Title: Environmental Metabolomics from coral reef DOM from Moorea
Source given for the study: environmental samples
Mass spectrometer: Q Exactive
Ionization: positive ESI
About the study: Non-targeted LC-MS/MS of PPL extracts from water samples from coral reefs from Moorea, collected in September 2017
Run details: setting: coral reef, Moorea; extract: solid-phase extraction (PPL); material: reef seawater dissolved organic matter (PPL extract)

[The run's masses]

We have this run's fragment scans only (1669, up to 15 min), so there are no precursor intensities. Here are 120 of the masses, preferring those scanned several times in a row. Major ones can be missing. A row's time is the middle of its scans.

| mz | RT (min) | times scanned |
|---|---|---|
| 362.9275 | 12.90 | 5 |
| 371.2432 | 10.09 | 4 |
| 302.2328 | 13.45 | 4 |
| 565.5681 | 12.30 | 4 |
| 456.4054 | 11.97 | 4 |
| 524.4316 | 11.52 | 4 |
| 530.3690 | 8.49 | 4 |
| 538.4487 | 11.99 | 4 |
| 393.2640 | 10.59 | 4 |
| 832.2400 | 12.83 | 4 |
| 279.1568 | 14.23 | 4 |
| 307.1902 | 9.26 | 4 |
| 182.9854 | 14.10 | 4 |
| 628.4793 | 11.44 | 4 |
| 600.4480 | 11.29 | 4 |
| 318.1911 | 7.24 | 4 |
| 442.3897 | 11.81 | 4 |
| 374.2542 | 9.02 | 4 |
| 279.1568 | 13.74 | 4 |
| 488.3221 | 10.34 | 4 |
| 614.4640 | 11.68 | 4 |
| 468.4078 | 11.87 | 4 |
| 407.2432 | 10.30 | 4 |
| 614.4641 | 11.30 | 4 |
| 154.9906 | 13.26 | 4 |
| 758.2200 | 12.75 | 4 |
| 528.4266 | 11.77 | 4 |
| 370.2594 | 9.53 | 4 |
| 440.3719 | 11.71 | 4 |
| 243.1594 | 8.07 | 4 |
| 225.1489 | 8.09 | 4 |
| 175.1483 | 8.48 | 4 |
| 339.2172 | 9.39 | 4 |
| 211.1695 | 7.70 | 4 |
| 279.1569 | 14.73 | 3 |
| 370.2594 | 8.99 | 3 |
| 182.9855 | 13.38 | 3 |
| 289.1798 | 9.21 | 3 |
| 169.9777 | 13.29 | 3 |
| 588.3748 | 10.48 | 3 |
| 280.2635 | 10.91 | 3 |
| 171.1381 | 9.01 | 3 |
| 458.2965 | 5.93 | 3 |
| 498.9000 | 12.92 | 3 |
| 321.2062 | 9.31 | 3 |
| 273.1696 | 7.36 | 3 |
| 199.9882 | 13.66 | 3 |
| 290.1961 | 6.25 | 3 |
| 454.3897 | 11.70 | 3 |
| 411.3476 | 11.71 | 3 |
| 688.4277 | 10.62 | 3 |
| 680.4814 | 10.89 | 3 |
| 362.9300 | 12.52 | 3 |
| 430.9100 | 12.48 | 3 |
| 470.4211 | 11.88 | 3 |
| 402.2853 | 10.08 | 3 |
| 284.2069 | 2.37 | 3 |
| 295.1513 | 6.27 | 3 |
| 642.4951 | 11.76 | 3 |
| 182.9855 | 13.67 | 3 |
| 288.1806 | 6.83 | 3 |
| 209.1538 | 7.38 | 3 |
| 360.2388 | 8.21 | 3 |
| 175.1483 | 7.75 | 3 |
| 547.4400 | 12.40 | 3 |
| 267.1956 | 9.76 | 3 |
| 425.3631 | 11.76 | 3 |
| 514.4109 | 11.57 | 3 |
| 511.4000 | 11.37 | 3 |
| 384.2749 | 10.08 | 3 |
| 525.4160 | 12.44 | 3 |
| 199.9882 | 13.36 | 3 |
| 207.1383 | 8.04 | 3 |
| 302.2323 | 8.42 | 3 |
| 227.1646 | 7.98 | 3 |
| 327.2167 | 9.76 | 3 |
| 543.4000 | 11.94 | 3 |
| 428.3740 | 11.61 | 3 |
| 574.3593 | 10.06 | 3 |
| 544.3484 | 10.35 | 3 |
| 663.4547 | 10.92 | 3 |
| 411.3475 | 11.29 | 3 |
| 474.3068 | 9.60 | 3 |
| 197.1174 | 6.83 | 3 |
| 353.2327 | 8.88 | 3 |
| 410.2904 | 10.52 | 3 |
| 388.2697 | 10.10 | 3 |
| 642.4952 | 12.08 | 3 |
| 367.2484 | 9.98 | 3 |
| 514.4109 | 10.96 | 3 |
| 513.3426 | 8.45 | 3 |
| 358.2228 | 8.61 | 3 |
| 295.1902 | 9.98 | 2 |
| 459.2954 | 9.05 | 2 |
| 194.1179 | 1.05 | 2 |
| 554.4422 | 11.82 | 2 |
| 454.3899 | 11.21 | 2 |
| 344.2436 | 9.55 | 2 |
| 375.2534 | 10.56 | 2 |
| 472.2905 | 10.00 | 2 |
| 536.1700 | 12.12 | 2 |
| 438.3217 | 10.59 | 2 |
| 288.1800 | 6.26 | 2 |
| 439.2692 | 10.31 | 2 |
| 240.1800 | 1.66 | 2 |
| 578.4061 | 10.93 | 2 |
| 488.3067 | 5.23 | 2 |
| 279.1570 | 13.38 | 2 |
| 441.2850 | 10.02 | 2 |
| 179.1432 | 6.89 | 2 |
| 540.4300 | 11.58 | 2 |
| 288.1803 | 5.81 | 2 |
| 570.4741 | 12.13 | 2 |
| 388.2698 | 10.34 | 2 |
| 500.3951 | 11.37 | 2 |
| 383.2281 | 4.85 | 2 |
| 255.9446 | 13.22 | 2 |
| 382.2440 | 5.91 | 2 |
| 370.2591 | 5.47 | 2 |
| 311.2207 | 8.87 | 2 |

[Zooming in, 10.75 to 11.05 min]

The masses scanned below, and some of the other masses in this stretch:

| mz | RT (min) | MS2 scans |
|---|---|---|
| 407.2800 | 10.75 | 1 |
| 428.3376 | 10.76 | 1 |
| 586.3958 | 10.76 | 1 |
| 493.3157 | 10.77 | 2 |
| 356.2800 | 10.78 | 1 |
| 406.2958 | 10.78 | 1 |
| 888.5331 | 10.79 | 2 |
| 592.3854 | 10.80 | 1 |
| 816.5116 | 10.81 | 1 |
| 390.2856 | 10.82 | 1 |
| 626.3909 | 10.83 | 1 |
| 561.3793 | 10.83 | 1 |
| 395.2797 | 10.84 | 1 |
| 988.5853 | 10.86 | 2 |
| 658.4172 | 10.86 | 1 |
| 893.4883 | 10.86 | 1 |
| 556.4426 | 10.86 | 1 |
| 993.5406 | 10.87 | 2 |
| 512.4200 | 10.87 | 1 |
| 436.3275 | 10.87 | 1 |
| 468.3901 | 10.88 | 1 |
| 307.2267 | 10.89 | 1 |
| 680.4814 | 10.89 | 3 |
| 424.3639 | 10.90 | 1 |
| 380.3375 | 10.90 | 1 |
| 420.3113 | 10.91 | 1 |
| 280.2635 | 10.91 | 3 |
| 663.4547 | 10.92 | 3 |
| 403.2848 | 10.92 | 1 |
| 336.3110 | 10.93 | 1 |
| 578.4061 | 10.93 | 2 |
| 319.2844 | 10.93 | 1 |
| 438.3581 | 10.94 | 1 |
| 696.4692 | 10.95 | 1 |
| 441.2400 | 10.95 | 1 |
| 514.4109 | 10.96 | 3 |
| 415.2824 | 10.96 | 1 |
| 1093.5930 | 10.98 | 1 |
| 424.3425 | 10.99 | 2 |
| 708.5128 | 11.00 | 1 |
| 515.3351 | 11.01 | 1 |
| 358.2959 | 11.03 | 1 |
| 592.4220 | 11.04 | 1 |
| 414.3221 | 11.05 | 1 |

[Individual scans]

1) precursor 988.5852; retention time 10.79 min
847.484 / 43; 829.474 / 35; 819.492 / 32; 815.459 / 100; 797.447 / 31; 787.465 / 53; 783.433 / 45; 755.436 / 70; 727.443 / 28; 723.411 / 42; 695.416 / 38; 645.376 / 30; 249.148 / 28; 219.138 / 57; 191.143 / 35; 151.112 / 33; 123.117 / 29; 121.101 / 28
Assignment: Unassigned.

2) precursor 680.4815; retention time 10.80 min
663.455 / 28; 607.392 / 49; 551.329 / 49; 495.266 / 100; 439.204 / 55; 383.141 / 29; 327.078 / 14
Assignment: [M+NH4]+ of C42H63O4P, probably Tris(2,4-di-tert-butylphenyl)phosphate, CC(C)(C)c1ccc(OP(=O)(Oc2ccc(C(C)(C)C)cc2C(C)(C)C)Oc2ccc(C(C)(C)C)cc2C(C)(C)C)c(C(C)(C)C)c1. Class: Organic phosphoric acids and derivatives.
Possible structures for C42H63O4P [M+NH4]+ (probability):
- Tris(2,4-di-tert-butylphenyl)phosphate, CC(C)(C)c1ccc(OP(=O)(Oc2ccc(C(C)(C)C)cc2C(C)(C)C)Oc2ccc(C(C)(C)C)cc2C(C)(C)C)c(C(C)(C)C)c1 (0.76)
- something else (0.24)
Peak formulas, by exact mass:
- 327.078 C18H16O4P+
- 383.141 C22H24O4P+
- 439.204 C26H32O4P+
- 495.266 C30H40O4P+
- 551.329 C34H48O4P+
- 607.392 C38H56O4P+ (C4H11N lost)
- 663.455 C42H64O4P+ (NH3 lost)

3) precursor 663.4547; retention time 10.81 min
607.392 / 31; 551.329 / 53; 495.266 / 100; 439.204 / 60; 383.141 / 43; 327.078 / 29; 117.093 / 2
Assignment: Elutes with scan 2, and together they fit one molecule, C42H63O4P, as [M+NH4]+ there and [M+H]+ here. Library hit: Tris(2,4-di-tert-butylphenyl)phosphate; C42H63O4P; [M+H]+; CC(C)(C)c1ccc(OP(=O)(Oc2ccc(C(C)(C)C)cc2C(C)(C)C)Oc2ccc(C(C)(C)C)cc2C(C)(C)C)c(C(C)(C)C)c1.
Peak formulas, by exact mass:
- 383.141 C22H24O4P+
- 439.204 C26H32O4P+
- 495.266 C30H40O4P+
- 551.329 C34H48O4P+
- 607.392 C38H56O4P+ (C4H8 lost)

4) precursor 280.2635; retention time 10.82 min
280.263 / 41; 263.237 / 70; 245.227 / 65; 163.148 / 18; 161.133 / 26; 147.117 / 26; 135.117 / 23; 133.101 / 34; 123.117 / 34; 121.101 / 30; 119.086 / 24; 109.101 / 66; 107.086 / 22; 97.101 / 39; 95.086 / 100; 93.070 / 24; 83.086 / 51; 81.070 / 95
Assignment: The ion is C18H34NO+.
Peak formulas, by exact mass:
- 81.070 C6H9+
- 83.086 C6H11+
- 93.070 C7H9+
- 95.086 C7H11+
- 97.101 C7H13+
- 107.086 C8H11+
- 109.101 C8H13+
- 119.086 C9H11+
- 133.101 C10H13+
- 147.117 C11H15+
- 163.148 C12H19+
- 245.227 C18H29+ (H2O + NH3 lost)
- 263.237 C18H31O+ (NH3 lost)
- 280.263 C18H34NO+ precursor

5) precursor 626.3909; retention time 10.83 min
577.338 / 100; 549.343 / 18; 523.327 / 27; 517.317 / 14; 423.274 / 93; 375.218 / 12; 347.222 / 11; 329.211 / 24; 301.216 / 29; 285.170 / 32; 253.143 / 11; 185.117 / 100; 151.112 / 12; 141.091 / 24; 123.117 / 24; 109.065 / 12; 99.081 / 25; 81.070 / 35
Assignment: Best ion formula, uncertain: C33H56NO10+.
Peak formulas, by exact mass:
- 81.070 C6H9+
- 99.081 C6H11O+
- 109.065 C7H9O+
- 141.091 C8H13O2+
- 185.117 C10H17O3+
- 253.143 C14H21O4+
- 285.170 C15H25O5+
- 301.216 C20H29O2+
- 329.211 C21H29O3+
- 347.222 C21H31O4+
- 375.218 C22H31O5+
- 423.274 C24H39O6+
- 517.317 C30H45O7+
- 523.327 C29H47O8+
- 549.343 C31H49O8+ (C2H7NO2 lost)
- 577.338 C32H49O9+

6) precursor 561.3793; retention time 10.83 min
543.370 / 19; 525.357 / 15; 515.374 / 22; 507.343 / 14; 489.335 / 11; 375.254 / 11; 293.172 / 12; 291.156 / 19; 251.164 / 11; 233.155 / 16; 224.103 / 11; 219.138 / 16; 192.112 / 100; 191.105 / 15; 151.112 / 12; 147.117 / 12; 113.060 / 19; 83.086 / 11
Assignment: Best ion formula, uncertain: C33H53O7+.
Peak formulas, by exact mass:
- 83.086 C6H11+
- 113.060 C6H9O2+
- 147.117 C11H15+
- 219.138 C14H19O2+
- 233.155 C15H21O2+
- 251.164 C15H23O3+
- 375.254 C23H35O4+
- 489.335 C33H45O3+
- 515.374 C32H51O5+ (CH2O2 lost)
- 525.357 C33H49O5+ (2 H2O lost)
- 543.370 C33H51O6+ (H2O lost)

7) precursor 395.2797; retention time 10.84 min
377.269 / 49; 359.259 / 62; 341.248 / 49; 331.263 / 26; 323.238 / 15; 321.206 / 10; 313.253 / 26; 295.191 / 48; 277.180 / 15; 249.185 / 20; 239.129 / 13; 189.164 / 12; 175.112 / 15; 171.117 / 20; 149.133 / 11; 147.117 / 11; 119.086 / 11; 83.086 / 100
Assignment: The ion is C23H39O5+.
Peak formulas, by exact mass:
- 83.086 C6H11+
- 119.086 C9H11+
- 147.117 C11H15+
- 149.133 C11H17+
- 171.117 C13H15+
- 175.112 C12H15O+
- 189.164 C14H21+
- 239.129 C13H19O4+
- 249.185 C16H25O2+
- 277.180 C17H25O3+
- 295.191 C17H27O4+
- 313.253 C22H33O+
- 321.206 C19H29O4+ (C4H10O lost)
- 323.238 C23H31O+
- 331.263 C22H35O2+ (CH2O2 + H2O lost)
- 341.248 C23H33O2+ (3 H2O lost)
- 359.259 C23H35O3+ (2 H2O lost)
- 377.269 C23H37O4+ (H2O lost)

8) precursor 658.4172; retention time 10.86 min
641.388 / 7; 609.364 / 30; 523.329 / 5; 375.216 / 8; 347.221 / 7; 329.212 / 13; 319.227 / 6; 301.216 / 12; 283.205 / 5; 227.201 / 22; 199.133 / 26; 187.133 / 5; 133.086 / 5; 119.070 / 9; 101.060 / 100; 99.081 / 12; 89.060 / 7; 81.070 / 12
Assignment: Likely formula C34H56O11 ([M+NH4]+, ion C34H60NO11+).
Peak formulas, by exact mass:
- 81.070 C6H9+
- 89.060 C4H9O2+
- 99.081 C6H11O+
- 101.060 C5H9O2+
- 119.070 C5H11O3+
- 133.086 C6H13O3+
- 187.133 C10H19O3+
- 199.133 C11H19O3+
- 227.201 C14H27O2+
- 283.205 C20H27O+
- 301.216 C20H29O2+
- 319.227 C20H31O3+
- 329.212 C21H29O3+
- 347.221 C21H31O4+
- 609.364 C33H53O10+
- 641.388 C34H57O11+ (NH3 lost)

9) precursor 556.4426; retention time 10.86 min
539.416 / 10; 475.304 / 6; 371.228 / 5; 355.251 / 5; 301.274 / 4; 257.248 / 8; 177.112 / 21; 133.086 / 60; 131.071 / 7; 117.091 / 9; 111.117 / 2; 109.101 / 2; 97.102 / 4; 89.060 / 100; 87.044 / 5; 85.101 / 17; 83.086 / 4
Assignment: Tentatively Octaethylene glycol monododecyl ether, CCCCCCCCCCCCOCCOCCOCCOCCOCCOCCOCCOCCO or a related isomer (C28H58O9, [M+NH4]+). Class: Organooxygen compounds.
Peak formulas, by exact mass:
- 85.101 C6H13+
- 87.044 C4H7O2+
- 89.060 C4H9O2+
- 117.091 C6H13O2+
- 131.071 C6H11O3+
- 133.086 C6H13O3+
- 177.112 C8H17O4+
- 257.248 C16H33O2+
- 301.274 C18H37O3+
- 371.228 C16H35O9+
- 539.416 C28H59O9+ (NH3 lost)

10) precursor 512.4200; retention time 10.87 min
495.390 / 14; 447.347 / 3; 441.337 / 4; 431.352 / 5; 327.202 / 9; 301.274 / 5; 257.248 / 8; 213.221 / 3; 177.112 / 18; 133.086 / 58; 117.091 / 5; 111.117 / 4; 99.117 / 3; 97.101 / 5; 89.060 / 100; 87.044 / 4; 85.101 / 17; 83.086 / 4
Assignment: Low-mass fragments fit 133.086 C6H13O3+, 117.091 C6H13O2+, 89.060 C4H9O2+, 85.101 C6H13+. Often a marker: 133.086 (polyethylene glycol unit), 89.060 (polyethylene glycol unit); isomers are possible.

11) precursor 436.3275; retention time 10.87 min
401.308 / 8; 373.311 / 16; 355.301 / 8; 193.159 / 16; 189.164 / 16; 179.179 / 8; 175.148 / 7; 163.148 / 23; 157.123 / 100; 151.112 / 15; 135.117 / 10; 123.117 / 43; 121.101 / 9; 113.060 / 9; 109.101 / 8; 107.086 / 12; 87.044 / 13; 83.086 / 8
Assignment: Likely formula C22H42O7 ([M+NH4]+, ion C22H46NO7+). This scan alone may not settle the call.
Peak formulas, by exact mass:
- 83.086 C6H11+
- 87.044 C4H7O2+
- 107.086 C8H11+
- 109.101 C8H13+
- 113.060 C6H9O2+
- 157.123 C9H17O2+
- 163.148 C12H19+
- 175.148 C13H19+
- 179.179 C13H23+
- 189.164 C14H21+
- 193.159 C13H21O+

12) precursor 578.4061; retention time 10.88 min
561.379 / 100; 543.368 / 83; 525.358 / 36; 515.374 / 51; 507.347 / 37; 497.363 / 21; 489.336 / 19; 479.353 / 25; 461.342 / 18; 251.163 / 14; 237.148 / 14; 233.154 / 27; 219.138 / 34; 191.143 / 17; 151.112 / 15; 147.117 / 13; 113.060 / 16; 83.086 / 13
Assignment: Likely formula C33H52O7 ([M+NH4]+, ion C33H56NO7+).
Peak formulas, by exact mass:
- 83.086 C6H11+
- 113.060 C6H9O2+
- 147.117 C11H15+
- 191.143 C13H19O+
- 219.138 C14H19O2+
- 233.154 C15H21O2+
- 237.148 C14H21O3+
- 461.342 C32H45O2+
- 479.353 C32H47O3+
- 489.336 C33H45O3+
- 497.363 C32H49O4+
- 507.347 C33H47O4+
- 515.374 C32H51O5+ (CH5NO2 lost)
- 525.358 C33H49O5+ (2 H2O + NH3 lost)
- 543.368 C33H51O6+ (H2O + NH3 lost)
- 561.379 C33H53O7+ (NH3 lost)

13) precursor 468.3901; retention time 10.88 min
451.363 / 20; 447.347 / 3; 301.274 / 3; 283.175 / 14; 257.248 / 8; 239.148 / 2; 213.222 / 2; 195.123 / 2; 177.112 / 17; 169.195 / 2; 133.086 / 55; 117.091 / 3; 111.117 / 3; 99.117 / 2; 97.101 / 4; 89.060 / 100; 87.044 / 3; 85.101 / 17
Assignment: Likely formula C24H50O7 ([M+NH4]+, ion C24H54NO7+).
Possible structures for C24H50O7 [M+NH4]+ (probability):
- Hexaethylene glycol monododecyl ether, CCCCCCCCCCCCOCCOCCOCCOCCOCCOCCO (0.38)
- CCCCCCCCCCC(C)OCCOCCOCCOCCOCCOCCO (in silico) (0.05)
- something else (0.57)
Peak formulas, by exact mass:
- 85.101 C6H13+
- 257.248 C16H33O2+
- 283.175 C12H27O7+
- 451.363 C24H51O7+ (NH3 lost)

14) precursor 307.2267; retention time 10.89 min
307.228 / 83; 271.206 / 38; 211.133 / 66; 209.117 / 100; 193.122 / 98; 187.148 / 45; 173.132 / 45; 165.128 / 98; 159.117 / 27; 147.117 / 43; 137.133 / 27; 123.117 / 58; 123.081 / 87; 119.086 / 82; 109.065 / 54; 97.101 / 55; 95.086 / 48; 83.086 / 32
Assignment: The ion is C19H31O3+.
Peak formulas, by exact mass:
- 83.086 C6H11+
- 95.086 C7H11+
- 97.101 C7H13+
- 109.065 C7H9O+
- 119.086 C9H11+
- 123.081 C8H11O+
- 137.133 C10H17+
- 147.117 C11H15+
- 159.117 C12H15+
- 165.128 C11H17O+
- 173.132 C13H17+
- 187.148 C14H19+
- 193.122 C12H17O2+
- 209.117 C12H17O3+ (C7H14 lost)
- 211.133 C12H19O3+ (C7H12 lost)
- 271.206 C19H27O+ (2 H2O lost)
- 307.228 C19H31O3+ precursor

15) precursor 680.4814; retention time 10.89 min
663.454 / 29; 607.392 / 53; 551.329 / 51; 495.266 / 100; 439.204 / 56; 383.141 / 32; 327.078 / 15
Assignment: [M+NH4]+ of C42H63O4P, probably Tris(2,4-di-tert-butylphenyl)phosphate, CC(C)(C)c1ccc(OP(=O)(Oc2ccc(C(C)(C)C)cc2C(C)(C)C)Oc2ccc(C(C)(C)C)cc2C(C)(C)C)c(C(C)(C)C)c1. Class: Organic phosphoric acids and derivatives.
Possible structures for C42H63O4P [M+NH4]+ (probability):
- Tris(2,4-di-tert-butylphenyl)phosphate, CC(C)(C)c1ccc(OP(=O)(Oc2ccc(C(C)(C)C)cc2C(C)(C)C)Oc2ccc(C(C)(C)C)cc2C(C)(C)C)c(C(C)(C)C)c1 (0.76)
- something else (0.24)
Peak formulas, by exact mass:
- 327.078 C18H16O4P+
- 383.141 C22H24O4P+
- 439.204 C26H32O4P+
- 495.266 C30H40O4P+
- 551.329 C34H48O4P+
- 607.392 C38H56O4P+ (C4H11N lost)
- 663.454 C42H64O4P+ (NH3 lost)

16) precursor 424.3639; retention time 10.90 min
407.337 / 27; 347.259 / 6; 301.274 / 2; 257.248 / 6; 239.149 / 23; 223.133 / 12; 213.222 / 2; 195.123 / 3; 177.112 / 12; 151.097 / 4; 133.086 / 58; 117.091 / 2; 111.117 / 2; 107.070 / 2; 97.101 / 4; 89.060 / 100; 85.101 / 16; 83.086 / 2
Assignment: [M+NH4]+ of C22H46O6; probably Laureth-5, CCCCCCCCCCCCOCCOCCOCCOCCOCCO or a near isomer. Class: Organooxygen compounds.
Peak formulas, by exact mass:
- 85.101 C6H13+
- 97.101 C7H13+
- 239.149 C10H23O6+
- 407.337 C22H47O6+ (NH3 lost)

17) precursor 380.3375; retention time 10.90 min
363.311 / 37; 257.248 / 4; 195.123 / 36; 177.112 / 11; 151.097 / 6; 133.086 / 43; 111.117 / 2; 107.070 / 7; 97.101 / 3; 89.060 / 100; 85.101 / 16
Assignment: [M+NH4]+ of C20H42O5; probably 3,6,9,12-Tetraoxatetracosan-1-ol, CCCCCCCCCCCCOCCOCCOCCOCCO or a near isomer. Class: Organooxygen compounds.
Peak formulas, by exact mass:
- 85.101 C6H13+
- 107.070 C4H11O3+
- 195.123 C8H19O5+
- 363.311 C20H43O5+ (NH3 lost)

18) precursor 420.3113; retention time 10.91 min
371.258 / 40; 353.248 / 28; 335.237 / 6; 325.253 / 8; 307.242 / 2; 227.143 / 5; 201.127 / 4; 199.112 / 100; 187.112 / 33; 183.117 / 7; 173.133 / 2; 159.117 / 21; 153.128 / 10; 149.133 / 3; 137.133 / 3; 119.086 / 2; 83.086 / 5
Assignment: The ion is C25H42NO4+.
Peak formulas, by exact mass:
- 83.086 C6H11+
- 153.128 C10H17O+
- 159.117 C12H15+
- 183.117 C14H15+
- 187.112 C13H15O+
- 199.112 C14H15O+
- 227.143 C16H19O+
- 325.253 C23H33O+
- 335.237 C24H31O+
- 353.248 C24H33O2+
- 371.258 C24H35O3+

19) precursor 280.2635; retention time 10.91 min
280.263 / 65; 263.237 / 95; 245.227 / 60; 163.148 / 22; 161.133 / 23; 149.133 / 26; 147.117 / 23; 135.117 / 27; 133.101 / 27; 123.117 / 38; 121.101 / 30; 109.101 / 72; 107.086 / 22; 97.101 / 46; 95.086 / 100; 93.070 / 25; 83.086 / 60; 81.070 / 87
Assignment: The ion is C18H34NO+. Class: Fatty Acyls.
Peak formulas, by exact mass:
- 81.070 C6H9+
- 83.086 C6H11+
- 93.070 C7H9+
- 95.086 C7H11+
- 97.101 C7H13+
- 107.086 C8H11+
- 109.101 C8H13+
- 133.101 C10H13+
- 147.117 C11H15+
- 149.133 C11H17+
- 163.148 C12H19+
- 245.227 C18H29+ (H2O + NH3 lost)
- 263.237 C18H31O+ (NH3 lost)
- 280.263 C18H34NO+ precursor

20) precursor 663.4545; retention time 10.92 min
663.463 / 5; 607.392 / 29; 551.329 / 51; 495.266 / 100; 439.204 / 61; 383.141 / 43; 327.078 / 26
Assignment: Comes out with scan 2, and together they fit one molecule, C42H63O4P, as [M+NH4]+ there and [M+H]+ here. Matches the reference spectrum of Tris(2,4-di-tert-butylphenyl)phosphate. Formula C42H63O4P, ion [M+H]+, structure CC(C)(C)c1ccc(OP(=O)(Oc2ccc(C(C)(C)C)cc2C(C)(C)C)Oc2ccc(C(C)(C)C)cc2C(C)(C)C)c(C(C)(C)C)c1.
Peak formulas, by exact mass:
- 383.141 C22H24O4P+
- 439.204 C26H32O4P+
- 495.266 C30H40O4P+
- 551.329 C34H48O4P+
- 607.392 C38H56O4P+ (C4H8 lost)

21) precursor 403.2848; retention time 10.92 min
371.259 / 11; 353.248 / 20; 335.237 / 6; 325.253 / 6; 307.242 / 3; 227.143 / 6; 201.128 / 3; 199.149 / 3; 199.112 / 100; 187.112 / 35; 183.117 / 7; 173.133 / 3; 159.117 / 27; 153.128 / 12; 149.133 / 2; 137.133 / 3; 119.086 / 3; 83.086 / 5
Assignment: Best ion formula, uncertain: C25H39O4+.
Peak formulas, by exact mass:
- 83.086 C6H11+
- 153.128 C10H17O+
- 159.117 C12H15+
- 183.117 C14H15+
- 187.112 C13H15O+
- 199.112 C14H15O+
- 227.143 C16H19O+
- 325.253 C23H33O+ (C2H6O3 lost)
- 335.237 C24H31O+
- 353.248 C24H33O2+
- 371.259 C24H35O3+ (CH4O lost)

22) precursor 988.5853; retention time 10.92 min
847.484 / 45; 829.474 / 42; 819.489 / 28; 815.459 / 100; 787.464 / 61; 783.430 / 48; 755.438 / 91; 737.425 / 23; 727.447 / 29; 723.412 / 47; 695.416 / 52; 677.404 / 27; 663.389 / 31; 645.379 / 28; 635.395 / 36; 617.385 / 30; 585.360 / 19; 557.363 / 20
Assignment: No confident match or formula.

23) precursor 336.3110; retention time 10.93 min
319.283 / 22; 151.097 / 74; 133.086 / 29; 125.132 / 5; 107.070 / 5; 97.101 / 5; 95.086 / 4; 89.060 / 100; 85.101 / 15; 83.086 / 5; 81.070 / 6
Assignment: [M+NH4]+ of C18H38O4; probably Triethylene Glycol Monododecyl Ether, CCCCCCCCCCCCOCCOCCOCCO or a near isomer. Class: Organooxygen compounds.
Peak formulas, by exact mass:
- 81.070 C6H9+
- 83.086 C6H11+
- 85.101 C6H13+
- 97.101 C7H13+
- 107.070 C4H11O3+
- 125.132 C9H17+
- 319.283 C18H39O4+ (NH3 lost)

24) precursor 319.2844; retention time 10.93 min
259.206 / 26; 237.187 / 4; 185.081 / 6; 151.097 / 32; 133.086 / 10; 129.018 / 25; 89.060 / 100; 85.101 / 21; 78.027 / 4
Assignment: Appears at about the same time as scan 23, and together they fit one molecule, C18H38O4, as [M+NH4]+ there and [M+H]+ here. [M+H]+ of C18H38O4; probably Triethylene Glycol Monododecyl Ether, CCCCCCCCCCCCOCCOCCOCCO or a near isomer.
Peak formulas, by exact mass:
- 85.101 C6H13+

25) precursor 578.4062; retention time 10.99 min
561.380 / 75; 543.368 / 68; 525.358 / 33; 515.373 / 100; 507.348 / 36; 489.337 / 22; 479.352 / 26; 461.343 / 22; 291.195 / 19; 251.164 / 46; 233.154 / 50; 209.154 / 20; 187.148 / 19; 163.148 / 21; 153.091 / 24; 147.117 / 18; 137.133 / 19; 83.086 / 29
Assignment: Likely formula C33H52O7 ([M+NH4]+, ion C33H56NO7+).
Peak formulas, by exact mass:
- 83.086 C6H11+
- 137.133 C10H17+
- 147.117 C11H15+
- 153.091 C9H13O2+
- 163.148 C12H19+
- 187.148 C14H19+
- 209.154 C13H21O2+
- 233.154 C15H21O2+
- 251.164 C15H23O3+
- 291.195 C18H27O3+
- 461.343 C32H45O2+
- 479.352 C32H47O3+
- 489.337 C33H45O3+
- 507.348 C33H47O4+
- 515.373 C32H51O5+ (CH5NO2 lost)
- 525.358 C33H49O5+ (2 H2O + NH3 lost)
- 543.368 C33H51O6+ (H2O + NH3 lost)
- 561.380 C33H53O7+ (NH3 lost)

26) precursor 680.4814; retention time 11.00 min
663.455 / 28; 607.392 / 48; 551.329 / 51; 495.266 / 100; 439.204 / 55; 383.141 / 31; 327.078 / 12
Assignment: [M+NH4]+ of C42H63O4P, probably Tris(2,4-di-tert-butylphenyl)phosphate, CC(C)(C)c1ccc(OP(=O)(Oc2ccc(C(C)(C)C)cc2C(C)(C)C)Oc2ccc(C(C)(C)C)cc2C(C)(C)C)c(C(C)(C)C)c1. Class: Organic phosphoric acids and derivatives.
Possible structures for C42H63O4P [M+NH4]+ (probability):
- Tris(2,4-di-tert-butylphenyl)phosphate, CC(C)(C)c1ccc(OP(=O)(Oc2ccc(C(C)(C)C)cc2C(C)(C)C)Oc2ccc(C(C)(C)C)cc2C(C)(C)C)c(C(C)(C)C)c1 (0.76)
- something else (0.24)
Peak formulas, by exact mass:
- 327.078 C18H16O4P+
- 383.141 C22H24O4P+
- 439.204 C26H32O4P+
- 495.266 C30H40O4P+
- 551.329 C34H48O4P+
- 607.392 C38H56O4P+ (C4H11N lost)
- 663.455 C42H64O4P+ (NH3 lost)

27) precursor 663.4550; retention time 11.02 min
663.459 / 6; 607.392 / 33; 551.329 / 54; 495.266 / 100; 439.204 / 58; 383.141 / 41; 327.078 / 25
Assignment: This mass peaks at the same time as that of scan 2, and together they fit one molecule, C42H63O4P, as [M+NH4]+ there and [M+H]+ here. Tris(2,4-di-tert-butylphenyl)phosphate, C42H63O4P, [M+H]+, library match (level 2). SMILES CC(C)(C)c1ccc(OP(=O)(Oc2ccc(C(C)(C)C)cc2C(C)(C)C)Oc2ccc(C(C)(C)C)cc2C(C)(C)C)c(C(C)(C)C)c1. Class: Organic acids and derivatives > Organic phosphoric acids and derivatives.
Peak formulas, by exact mass:
- 383.141 C22H24O4P+
- 439.204 C26H32O4P+
- 495.266 C30H40O4P+
- 551.329 C34H48O4P+
- 607.392 C38H56O4P+ (C4H8 lost)
- 663.459 C42H64O4P+ precursor

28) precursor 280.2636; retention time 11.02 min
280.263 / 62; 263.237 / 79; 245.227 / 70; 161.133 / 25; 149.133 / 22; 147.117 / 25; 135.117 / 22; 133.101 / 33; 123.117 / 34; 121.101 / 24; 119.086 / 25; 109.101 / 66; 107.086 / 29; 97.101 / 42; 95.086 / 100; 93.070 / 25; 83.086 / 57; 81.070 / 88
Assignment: The ion is C18H34NO+. Class: Fatty Acyls.
Peak formulas, by exact mass:
- 81.070 C6H9+
- 83.086 C6H11+
- 93.070 C7H9+
- 95.086 C7H11+
- 97.101 C7H13+
- 107.086 C8H11+
- 109.101 C8H13+
- 119.086 C9H11+
- 133.101 C10H13+
- 147.117 C11H15+
- 149.133 C11H17+
- 245.227 C18H29+ (H2O + NH3 lost)
- 263.237 C18H31O+ (NH3 lost)
- 280.263 C18H34NO+ precursor

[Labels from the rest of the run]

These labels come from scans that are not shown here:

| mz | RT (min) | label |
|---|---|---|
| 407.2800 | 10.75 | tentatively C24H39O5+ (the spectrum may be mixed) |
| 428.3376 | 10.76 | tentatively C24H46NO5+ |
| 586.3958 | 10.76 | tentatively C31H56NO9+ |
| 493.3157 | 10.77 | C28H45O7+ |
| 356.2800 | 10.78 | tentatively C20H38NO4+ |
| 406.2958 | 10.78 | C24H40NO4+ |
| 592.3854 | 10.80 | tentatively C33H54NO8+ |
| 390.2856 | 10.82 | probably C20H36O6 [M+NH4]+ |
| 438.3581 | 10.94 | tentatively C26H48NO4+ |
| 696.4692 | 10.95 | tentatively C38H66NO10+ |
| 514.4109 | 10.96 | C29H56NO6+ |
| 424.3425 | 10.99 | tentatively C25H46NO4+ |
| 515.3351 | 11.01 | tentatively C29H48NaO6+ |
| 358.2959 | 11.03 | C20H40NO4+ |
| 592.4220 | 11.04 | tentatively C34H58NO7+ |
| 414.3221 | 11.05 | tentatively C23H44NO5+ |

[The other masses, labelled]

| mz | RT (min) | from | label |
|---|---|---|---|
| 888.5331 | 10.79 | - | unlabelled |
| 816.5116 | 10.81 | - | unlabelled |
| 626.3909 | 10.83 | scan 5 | tentatively C33H56NO10+ |
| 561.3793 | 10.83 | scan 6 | tentatively C33H53O7+ |
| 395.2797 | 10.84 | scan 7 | C23H39O5+ |
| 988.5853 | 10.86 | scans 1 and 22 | unlabelled |
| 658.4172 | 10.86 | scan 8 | probably C34H56O11 [M+NH4]+ |
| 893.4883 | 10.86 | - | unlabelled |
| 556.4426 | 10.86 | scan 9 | tentatively Octaethylene glycol monododecyl ether or an isomer, C28H58O9 [M+NH4]+, usually a lab contaminant |
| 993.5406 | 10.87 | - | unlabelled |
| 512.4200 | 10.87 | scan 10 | unlabelled |
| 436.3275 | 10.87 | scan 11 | probably C22H42O7 [M+NH4]+ |
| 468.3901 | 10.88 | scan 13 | probably C24H50O7 [M+NH4]+ |
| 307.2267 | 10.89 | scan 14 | C19H31O3+ |
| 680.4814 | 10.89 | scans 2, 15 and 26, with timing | probably [M+NH4]+ of the molecule that gives 663.4547 (putatively Tris(2,4-di-tert-butylphenyl)phosphate), usually a lab contaminant |
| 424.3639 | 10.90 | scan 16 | likely Laureth-5 or an isomer, C22H46O6 [M+NH4]+, usually a lab contaminant |
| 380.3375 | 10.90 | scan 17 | likely 3,6,9,12-Tetraoxatetracosan-1-ol or an isomer, C20H42O5 [M+NH4]+, usually a lab contaminant |
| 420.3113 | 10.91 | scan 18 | C25H42NO4+ |
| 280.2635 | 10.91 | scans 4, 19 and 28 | C18H34NO+ |
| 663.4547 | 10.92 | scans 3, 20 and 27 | putatively Tris(2,4-di-tert-butylphenyl)phosphate, C42H63O4P [M+H]+, usually a lab contaminant |
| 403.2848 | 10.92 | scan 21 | tentatively C25H39O4+ |
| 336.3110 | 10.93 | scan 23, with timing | probably [M+NH4]+ of the molecule that gives 319.2844 (likely Triethylene Glycol Monododecyl Ether or an isomer), usually a lab contaminant |
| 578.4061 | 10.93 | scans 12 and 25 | probably C33H52O7 [M+NH4]+ |
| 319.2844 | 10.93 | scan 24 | likely Triethylene Glycol Monododecyl Ether or an isomer, C18H38O4 [M+H]+, usually a lab contaminant |
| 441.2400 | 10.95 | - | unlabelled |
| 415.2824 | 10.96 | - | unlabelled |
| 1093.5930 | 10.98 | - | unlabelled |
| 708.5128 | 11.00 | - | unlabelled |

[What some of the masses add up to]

- At 10.92 min, 2 masses probably come from one molecule, putatively Tris(2,4-di-tert-butylphenyl)phosphate (C42H63O4P), usually a lab contaminant: 663.4547 [M+H]+ and 680.4814 [M+NH4]+.
- At 10.93 min, 2 masses probably come from one molecule, likely Triethylene Glycol Monododecyl Ether or an isomer (C18H38O4), usually a lab contaminant: 319.2844 [M+H]+ and 336.3110 [M+NH4]+.